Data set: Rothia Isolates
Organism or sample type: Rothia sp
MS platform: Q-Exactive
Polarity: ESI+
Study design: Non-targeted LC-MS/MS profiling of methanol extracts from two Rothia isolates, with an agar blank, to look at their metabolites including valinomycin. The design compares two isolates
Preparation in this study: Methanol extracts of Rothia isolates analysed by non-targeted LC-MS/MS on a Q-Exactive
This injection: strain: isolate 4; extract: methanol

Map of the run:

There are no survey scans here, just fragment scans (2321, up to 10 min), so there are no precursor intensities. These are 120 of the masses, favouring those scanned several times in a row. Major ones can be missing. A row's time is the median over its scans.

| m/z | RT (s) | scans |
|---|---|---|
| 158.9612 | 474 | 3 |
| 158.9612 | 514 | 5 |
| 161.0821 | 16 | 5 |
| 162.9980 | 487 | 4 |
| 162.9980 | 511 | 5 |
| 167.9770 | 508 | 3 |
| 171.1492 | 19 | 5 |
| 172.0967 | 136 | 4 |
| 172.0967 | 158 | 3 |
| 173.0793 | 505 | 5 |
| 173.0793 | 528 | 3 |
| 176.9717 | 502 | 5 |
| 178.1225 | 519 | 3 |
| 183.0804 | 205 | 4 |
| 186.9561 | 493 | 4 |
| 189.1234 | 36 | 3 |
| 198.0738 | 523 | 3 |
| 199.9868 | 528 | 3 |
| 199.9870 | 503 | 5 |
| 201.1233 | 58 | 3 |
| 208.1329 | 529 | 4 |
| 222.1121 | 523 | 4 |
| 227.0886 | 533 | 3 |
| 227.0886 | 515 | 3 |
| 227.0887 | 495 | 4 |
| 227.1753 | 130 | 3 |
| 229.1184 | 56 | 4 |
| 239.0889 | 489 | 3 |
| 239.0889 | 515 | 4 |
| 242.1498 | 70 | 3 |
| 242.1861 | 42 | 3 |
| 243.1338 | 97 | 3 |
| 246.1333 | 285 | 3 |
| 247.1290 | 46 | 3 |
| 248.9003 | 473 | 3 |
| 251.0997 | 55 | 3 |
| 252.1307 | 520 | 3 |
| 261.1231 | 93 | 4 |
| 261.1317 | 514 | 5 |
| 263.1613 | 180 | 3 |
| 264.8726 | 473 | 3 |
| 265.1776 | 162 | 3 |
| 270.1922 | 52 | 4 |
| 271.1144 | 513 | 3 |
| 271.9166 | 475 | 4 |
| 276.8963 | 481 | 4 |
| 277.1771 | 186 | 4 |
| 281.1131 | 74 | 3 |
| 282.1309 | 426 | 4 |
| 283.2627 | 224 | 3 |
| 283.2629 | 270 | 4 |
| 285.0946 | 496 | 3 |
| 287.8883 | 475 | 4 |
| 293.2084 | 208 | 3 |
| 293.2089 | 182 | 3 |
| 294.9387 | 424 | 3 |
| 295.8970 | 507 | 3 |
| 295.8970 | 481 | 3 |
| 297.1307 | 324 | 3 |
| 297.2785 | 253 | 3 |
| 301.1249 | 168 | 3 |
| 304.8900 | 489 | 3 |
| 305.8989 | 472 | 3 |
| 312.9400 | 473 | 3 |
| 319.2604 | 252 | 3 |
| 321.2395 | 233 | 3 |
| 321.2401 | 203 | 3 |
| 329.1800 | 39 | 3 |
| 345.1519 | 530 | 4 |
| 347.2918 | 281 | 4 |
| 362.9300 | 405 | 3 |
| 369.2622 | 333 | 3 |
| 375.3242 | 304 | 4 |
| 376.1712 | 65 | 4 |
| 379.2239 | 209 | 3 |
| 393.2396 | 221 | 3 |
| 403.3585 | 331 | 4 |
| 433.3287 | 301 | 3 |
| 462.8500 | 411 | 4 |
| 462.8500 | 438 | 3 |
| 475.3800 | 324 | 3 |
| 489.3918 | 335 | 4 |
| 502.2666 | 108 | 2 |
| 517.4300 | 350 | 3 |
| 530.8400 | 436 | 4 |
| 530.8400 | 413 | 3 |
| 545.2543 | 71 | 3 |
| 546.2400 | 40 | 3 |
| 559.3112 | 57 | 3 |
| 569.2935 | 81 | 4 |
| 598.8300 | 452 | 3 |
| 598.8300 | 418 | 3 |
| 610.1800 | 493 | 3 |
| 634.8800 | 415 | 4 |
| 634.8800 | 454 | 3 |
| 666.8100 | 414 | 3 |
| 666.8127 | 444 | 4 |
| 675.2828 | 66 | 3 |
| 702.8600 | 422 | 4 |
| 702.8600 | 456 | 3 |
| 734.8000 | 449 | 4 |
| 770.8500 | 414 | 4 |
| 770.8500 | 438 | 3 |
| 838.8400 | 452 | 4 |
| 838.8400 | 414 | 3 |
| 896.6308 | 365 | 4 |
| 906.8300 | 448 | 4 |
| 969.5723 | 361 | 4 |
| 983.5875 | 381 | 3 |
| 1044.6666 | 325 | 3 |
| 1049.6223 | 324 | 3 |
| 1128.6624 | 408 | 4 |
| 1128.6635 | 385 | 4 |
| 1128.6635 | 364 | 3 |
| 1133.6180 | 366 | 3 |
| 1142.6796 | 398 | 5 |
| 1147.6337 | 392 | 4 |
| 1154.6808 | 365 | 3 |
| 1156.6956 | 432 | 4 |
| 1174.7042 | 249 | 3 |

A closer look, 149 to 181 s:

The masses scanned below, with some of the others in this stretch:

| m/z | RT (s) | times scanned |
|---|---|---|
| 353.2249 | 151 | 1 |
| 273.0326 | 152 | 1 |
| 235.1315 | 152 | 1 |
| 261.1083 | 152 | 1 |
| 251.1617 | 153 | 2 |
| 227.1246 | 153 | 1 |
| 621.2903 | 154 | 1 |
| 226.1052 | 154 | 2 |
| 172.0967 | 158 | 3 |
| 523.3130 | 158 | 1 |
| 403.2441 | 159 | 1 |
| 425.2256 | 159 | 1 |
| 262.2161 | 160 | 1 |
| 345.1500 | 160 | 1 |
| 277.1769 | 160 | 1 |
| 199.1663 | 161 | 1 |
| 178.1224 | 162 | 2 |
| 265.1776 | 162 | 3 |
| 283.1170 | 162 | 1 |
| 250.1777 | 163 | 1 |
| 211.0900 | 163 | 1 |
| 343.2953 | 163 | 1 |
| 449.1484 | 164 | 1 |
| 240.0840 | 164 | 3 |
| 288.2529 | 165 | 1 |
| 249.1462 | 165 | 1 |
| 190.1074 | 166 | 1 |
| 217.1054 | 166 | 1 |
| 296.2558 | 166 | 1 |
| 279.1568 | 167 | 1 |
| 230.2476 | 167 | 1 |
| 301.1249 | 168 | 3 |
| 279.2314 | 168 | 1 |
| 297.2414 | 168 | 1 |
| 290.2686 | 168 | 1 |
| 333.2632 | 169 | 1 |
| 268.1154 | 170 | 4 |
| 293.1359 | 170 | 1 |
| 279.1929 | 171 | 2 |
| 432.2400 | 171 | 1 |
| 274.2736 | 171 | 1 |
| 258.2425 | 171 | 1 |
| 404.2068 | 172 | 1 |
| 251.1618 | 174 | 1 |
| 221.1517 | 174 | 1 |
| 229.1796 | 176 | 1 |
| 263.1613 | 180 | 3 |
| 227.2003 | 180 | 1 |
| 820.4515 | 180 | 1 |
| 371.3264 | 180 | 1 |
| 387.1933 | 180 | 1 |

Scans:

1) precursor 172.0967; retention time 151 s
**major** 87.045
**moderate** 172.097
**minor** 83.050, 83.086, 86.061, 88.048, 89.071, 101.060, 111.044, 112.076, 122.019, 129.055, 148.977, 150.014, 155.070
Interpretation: Ion formula C8H14NO3+; adduct and structure open.
Peak formulas, by exact mass:
- 87.045 C4H7O2+
- 172.097 C8H14NO3+ (precursor)

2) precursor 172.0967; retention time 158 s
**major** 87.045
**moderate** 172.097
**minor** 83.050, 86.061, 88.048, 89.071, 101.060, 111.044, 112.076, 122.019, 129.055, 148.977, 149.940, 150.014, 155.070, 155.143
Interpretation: Ion formula C8H14NO3+; adduct and structure open.
Peak formulas, by exact mass:
- 87.045 C4H7O2+
- 172.097 C8H14NO3+ (precursor)

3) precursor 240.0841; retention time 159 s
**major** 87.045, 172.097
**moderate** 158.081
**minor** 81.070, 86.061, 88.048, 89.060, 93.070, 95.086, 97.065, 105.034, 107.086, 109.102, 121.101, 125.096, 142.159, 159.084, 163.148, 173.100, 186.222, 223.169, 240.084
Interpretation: Ion formula C9H15NNaO5+; adduct and structure open. This ion alone may not settle the call.
Peak formulas, by exact mass:
- 86.061 C4H8NO+
- 87.045 C4H7O2+
- 158.081 C7H12NO3+
- 172.097 C8H14NO3+
- 240.084 C9H15NNaO5+ (precursor)

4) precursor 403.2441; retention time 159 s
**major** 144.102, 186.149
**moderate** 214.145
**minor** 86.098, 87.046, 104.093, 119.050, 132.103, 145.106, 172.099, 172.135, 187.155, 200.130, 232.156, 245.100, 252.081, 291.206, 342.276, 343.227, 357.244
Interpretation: Low-mass fragments fit 144.102 C7H14NO2+. Candidate ion formulas, none certain: C19H35N2O7+ 0.13. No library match.

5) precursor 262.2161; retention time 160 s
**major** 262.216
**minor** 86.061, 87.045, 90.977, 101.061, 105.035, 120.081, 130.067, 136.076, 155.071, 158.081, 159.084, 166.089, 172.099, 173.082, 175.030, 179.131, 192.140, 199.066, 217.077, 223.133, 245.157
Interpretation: Low-mass fragments fit 136.076 C8H10NO+, 120.081 C8H10N+. No formula scored well. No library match.

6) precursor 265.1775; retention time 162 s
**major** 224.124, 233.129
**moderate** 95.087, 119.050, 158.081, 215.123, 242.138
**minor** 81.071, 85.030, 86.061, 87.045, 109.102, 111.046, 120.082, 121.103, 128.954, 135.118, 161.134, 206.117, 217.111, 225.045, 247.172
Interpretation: No formula scored well. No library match.

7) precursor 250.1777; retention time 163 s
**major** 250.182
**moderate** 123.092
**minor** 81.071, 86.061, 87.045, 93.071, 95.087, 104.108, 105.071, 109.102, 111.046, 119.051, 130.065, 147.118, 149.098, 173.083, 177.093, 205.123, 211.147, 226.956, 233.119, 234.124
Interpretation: No formula scored well. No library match.

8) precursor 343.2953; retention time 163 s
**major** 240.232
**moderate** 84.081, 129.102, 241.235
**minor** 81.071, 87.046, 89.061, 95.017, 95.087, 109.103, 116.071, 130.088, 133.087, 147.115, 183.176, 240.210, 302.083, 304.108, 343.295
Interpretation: Ion formula C19H39N2O3+; adduct and structure open. Class: Carboxylic acids and derivatives. A better scan would help confirm this.
Peak formulas, by exact mass:
- 84.081 C5H10N+
- 116.071 C5H10NO2+
- 129.102 C6H13N2O+
- 240.232 C15H30NO+
- 343.295 C19H39N2O3+ (precursor)

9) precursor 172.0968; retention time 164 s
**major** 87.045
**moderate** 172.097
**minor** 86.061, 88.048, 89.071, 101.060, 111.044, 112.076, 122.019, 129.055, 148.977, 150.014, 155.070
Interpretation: Ion formula C8H14NO3+; adduct and structure open.
Peak formulas, by exact mass:
- 87.045 C4H7O2+
- 172.097 C8H14NO3+ (precursor)

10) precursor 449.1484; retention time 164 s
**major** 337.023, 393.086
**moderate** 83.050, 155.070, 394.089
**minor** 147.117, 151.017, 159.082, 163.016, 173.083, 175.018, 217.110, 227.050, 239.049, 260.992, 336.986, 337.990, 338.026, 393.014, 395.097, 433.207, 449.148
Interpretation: [M+H]+ of C19H30O8P2; best candidate, uncertain: CC(C)(C)c1ccc(OP2(=O)OCC3(COP(=O)(O)OC3)CO2)c(C(C)(C)C)c1.
Structure candidates for C19H30O8P2 [M+H]+, most likely first:
- CC(C)(C)c1ccc(OP2(=O)OCC3(COP(=O)(O)OC3)CO2)c(C(C)(C)C)c1 0.54
- other 0.46
Peak formulas, by exact mass:
- 83.050 C5H7O+
- 147.117 C11H15+
- 155.070 C8H11O3+
- 163.016 C5H8O4P+
- 260.992 C5H11O8P2+
- 337.023 C11H15O8P2+
- 393.086 C15H23O8P2+
- 449.148 C19H31O8P2+ (precursor)

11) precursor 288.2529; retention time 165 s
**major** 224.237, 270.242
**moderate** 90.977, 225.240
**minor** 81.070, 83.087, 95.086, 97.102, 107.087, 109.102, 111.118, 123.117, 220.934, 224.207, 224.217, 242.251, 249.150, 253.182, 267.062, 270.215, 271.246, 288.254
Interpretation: Neutral losses: H2O to 270.242, CH2O2 + H2O to 224.237. Candidate ion formulas, none certain: C16H34NO3+ 0.96. The first would be C16H33NO3 as [M+H]+. If C16H34NO3+: peaks explained: 270.242 C16H32NO2+, 224.237 C15H30N+, 123.117 C9H15+, 109.102 C8H13+, 97.102 C7H13+, 95.086 C7H11+, 81.070 C6H9+. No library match.

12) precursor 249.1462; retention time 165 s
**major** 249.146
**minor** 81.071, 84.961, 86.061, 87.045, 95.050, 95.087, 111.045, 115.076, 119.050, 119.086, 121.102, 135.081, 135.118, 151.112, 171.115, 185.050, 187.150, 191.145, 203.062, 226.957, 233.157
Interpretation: Low-mass fragments fit 151.112 C10H15O+. No formula scored well. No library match.

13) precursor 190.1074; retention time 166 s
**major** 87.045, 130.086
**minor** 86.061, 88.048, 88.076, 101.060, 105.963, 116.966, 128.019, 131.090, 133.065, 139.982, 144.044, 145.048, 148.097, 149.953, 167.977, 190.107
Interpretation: Ion formula C8H16NO4+; adduct and structure open. Class: Carboxylic acids and derivatives.
Peak formulas, by exact mass:
- 87.045 C4H7O2+
- 88.076 C4H10NO+
- 130.086 C6H12NO2+
- 190.107 C8H16NO4+ (precursor)

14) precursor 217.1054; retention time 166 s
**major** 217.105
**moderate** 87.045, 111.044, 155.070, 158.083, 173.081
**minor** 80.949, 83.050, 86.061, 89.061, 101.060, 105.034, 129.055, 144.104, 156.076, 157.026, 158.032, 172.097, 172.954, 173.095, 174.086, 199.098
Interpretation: Ion formula probably C9H14N4NaO+. The call may need more than this one scan.

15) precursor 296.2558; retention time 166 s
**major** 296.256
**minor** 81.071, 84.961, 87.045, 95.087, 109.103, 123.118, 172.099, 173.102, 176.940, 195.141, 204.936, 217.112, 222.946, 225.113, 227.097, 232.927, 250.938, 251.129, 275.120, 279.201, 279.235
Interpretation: Ion formula C16H35NNaO2+; adduct and structure open. This ion alone may not settle the call.

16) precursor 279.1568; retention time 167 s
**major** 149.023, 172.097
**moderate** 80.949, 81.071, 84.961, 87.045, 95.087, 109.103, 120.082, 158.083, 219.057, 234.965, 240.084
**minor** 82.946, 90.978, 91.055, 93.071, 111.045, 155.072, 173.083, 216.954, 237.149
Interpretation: Low-mass fragments fit 172.097 C8H14NO3+, 87.045 C4H7O2+. No formula scored well. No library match.

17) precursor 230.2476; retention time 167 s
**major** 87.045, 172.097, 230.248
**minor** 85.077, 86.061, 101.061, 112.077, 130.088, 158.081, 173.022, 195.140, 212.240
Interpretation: Ion formula probably C14H32NO+. The call may need more than this one scan. Much of the strong signal is not assigned to this ion.

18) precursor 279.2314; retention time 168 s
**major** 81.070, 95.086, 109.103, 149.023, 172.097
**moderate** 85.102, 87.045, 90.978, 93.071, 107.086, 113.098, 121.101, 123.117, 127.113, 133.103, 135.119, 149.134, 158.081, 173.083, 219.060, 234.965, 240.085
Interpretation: Ion formula C18H31O2+; adduct and structure open.

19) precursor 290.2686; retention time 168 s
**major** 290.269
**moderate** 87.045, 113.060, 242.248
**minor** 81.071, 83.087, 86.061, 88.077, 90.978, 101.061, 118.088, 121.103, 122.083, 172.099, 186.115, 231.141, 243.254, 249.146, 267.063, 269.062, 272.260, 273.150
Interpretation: Ion formula probably C16H36NO3+.
Structure candidates for C16H36NO3 [M]+, most likely first:
- dodecyl-hydroxy-bis(2-hydroxyethyl)azanium, CCCCCCCCCCCC[N+](O)(CCO)CCO 0.37
- CCCCCCCCCCCC[N+](CO)(CO)CCO (in silico) 0.04
- other 0.59
Peak formulas, by exact mass:
- 81.071 C6H9+
- 86.061 C4H8NO+
- 87.045 C4H7O2+
- 113.060 C6H9O2+
- 242.248 C15H32NO+
- 290.269 C16H36NO3+ (precursor)

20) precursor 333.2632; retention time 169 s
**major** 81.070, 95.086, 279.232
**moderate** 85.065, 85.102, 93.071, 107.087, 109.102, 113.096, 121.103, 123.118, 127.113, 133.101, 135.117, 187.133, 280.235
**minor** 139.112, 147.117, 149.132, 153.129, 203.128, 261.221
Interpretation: C18H37O5+; most likely C18H36O5 as [M+H]+. No structure assigned. Class: Fatty Acyls.
Structure candidates for C18H36O5 [M+H]+, most likely first:
- 9,11,12-trihydroxyoctadecanoic acid, CCCCCCC(O)C(O)CC(O)CCCCCCCC(=O)O 0.09
- 10,11,12-trihydroxyoctadecanoic acid, CCCCCCC(O)C(O)C(O)CCCCCCCCC(=O)O 0.06
- 9,10,12-trihydroxyoctadecanoic acid, CCCCCCC(O)CC(O)C(O)CCCCCCCC(=O)O 0.05
- other 0.80
Peak formulas, by exact mass:
- 81.070 C6H9+
- 85.065 C5H9O+
- 85.102 C6H13+
- 95.086 C7H11+
- 109.102 C8H13+
- 113.096 C7H13O+
- 133.101 C10H13+
- 135.117 C10H15+
- 139.112 C9H15O+
- 147.117 C11H15+
- 149.132 C11H17+
- 187.133 C10H19O3+
- 203.128 C10H19O4+
- 261.221 C18H29O+
- 279.232 C18H31O2+

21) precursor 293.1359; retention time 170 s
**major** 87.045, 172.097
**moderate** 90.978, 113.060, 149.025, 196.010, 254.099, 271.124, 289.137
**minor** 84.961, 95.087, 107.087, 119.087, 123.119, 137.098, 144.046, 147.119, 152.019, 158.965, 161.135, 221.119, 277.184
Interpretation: Low-mass fragments fit 172.097 C8H14NO3+, 113.060 C6H9O2+, 87.045 C4H7O2+. No formula scored well. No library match.

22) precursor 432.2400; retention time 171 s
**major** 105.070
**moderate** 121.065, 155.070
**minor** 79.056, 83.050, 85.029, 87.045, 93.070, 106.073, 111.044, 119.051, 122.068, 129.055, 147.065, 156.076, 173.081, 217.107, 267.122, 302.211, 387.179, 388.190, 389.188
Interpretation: C24H34NO6+; most likely C24H30O6 as [M+NH4]+. No structure assigned. A better scan would help confirm this.
Peak formulas, by exact mass:
- 105.070 C8H9+
- 111.044 C6H7O2+
- 121.065 C8H9O+
- 129.055 C6H9O3+
- 147.065 C6H11O4+
- 155.070 C8H11O3+
- 267.122 C14H19O5+
- 387.179 C22H27O6+

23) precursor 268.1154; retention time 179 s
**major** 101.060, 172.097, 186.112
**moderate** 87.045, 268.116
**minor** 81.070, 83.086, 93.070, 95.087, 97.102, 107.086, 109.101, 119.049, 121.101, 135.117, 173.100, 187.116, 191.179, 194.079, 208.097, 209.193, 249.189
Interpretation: Low-mass fragments fit 172.097 C8H14NO3+, 109.101 C8H13+, 107.086 C8H11+, 101.060 C5H9O2+, 97.102 C7H13+, 93.070 C7H9+, 87.045 C4H7O2+, 83.086 C6H11+, 81.070 C6H9+. Candidate ion formulas, none certain: C11H19NNaO5+ 0.09. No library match.

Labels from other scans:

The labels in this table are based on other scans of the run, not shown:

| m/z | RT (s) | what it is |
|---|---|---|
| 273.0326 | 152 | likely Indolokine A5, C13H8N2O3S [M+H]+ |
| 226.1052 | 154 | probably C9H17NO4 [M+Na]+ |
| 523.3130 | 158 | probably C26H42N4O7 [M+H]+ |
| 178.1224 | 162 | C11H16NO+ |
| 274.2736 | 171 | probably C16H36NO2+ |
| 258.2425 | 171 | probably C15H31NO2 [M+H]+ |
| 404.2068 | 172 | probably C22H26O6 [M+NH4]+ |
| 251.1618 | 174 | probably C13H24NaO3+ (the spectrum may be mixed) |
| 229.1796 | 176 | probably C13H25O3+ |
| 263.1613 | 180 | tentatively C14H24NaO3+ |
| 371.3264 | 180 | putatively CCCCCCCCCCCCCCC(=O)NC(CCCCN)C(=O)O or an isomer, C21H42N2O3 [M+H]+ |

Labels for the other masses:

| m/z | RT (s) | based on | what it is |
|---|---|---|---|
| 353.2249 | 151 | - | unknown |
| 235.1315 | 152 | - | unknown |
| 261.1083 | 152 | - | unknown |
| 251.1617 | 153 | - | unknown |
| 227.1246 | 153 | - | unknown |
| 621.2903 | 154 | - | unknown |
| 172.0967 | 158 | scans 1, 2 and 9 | C8H14NO3+ |
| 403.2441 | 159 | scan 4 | unknown |
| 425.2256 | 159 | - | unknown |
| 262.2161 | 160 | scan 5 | unknown |
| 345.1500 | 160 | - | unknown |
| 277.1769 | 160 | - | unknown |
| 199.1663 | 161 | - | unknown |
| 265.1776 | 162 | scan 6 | unknown |
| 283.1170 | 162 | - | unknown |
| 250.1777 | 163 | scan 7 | unknown |
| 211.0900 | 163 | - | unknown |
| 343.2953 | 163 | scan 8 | probably C19H39N2O3+ |
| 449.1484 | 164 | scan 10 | tentatively CC(C)(C)c1ccc(OP2(=O)OCC3(COP(=O)(O)OC3)CO2)c(C(C)(C)C)c1, C19H30O8P2 [M+H]+, usually a lab contaminant |
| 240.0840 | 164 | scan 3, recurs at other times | probably C9H15NNaO5+ (perhaps background, or a peak's tail) |
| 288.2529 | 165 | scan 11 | unknown |
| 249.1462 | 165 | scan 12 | unknown |
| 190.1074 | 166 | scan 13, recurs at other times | C8H16NO4+ (perhaps background, or a peak's tail) |
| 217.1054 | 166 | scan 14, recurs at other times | tentatively C9H14N4NaO+ (perhaps background, or a peak's tail) |
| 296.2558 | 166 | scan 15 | probably C16H35NNaO2+ |
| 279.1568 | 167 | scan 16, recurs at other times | unknown (perhaps background, or a peak's tail) |
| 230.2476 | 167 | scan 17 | tentatively C14H32NO+ (the spectrum may be mixed) |
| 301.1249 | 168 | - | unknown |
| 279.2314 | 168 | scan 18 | probably C18H31O2+ |
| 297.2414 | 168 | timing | probably [M+H-2H2O]+ of the molecule that gives 333.2632 (C18H36O5) |
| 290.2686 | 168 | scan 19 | tentatively C16H36NO3+ |
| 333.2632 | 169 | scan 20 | probably C18H36O5 [M+H]+ |
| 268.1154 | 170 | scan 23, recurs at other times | unknown (perhaps background, or a peak's tail) |
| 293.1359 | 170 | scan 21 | unknown |
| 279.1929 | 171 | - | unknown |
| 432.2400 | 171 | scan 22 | probably C24H30O6 [M+NH4]+ |
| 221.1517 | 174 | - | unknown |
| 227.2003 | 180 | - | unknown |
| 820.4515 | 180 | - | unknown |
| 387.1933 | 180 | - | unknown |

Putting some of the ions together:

- At 169 s, 2 masses probably come from one molecule, C18H36O5: 333.2632 [M+H]+ and 297.2414 [M+H-2H2O]+.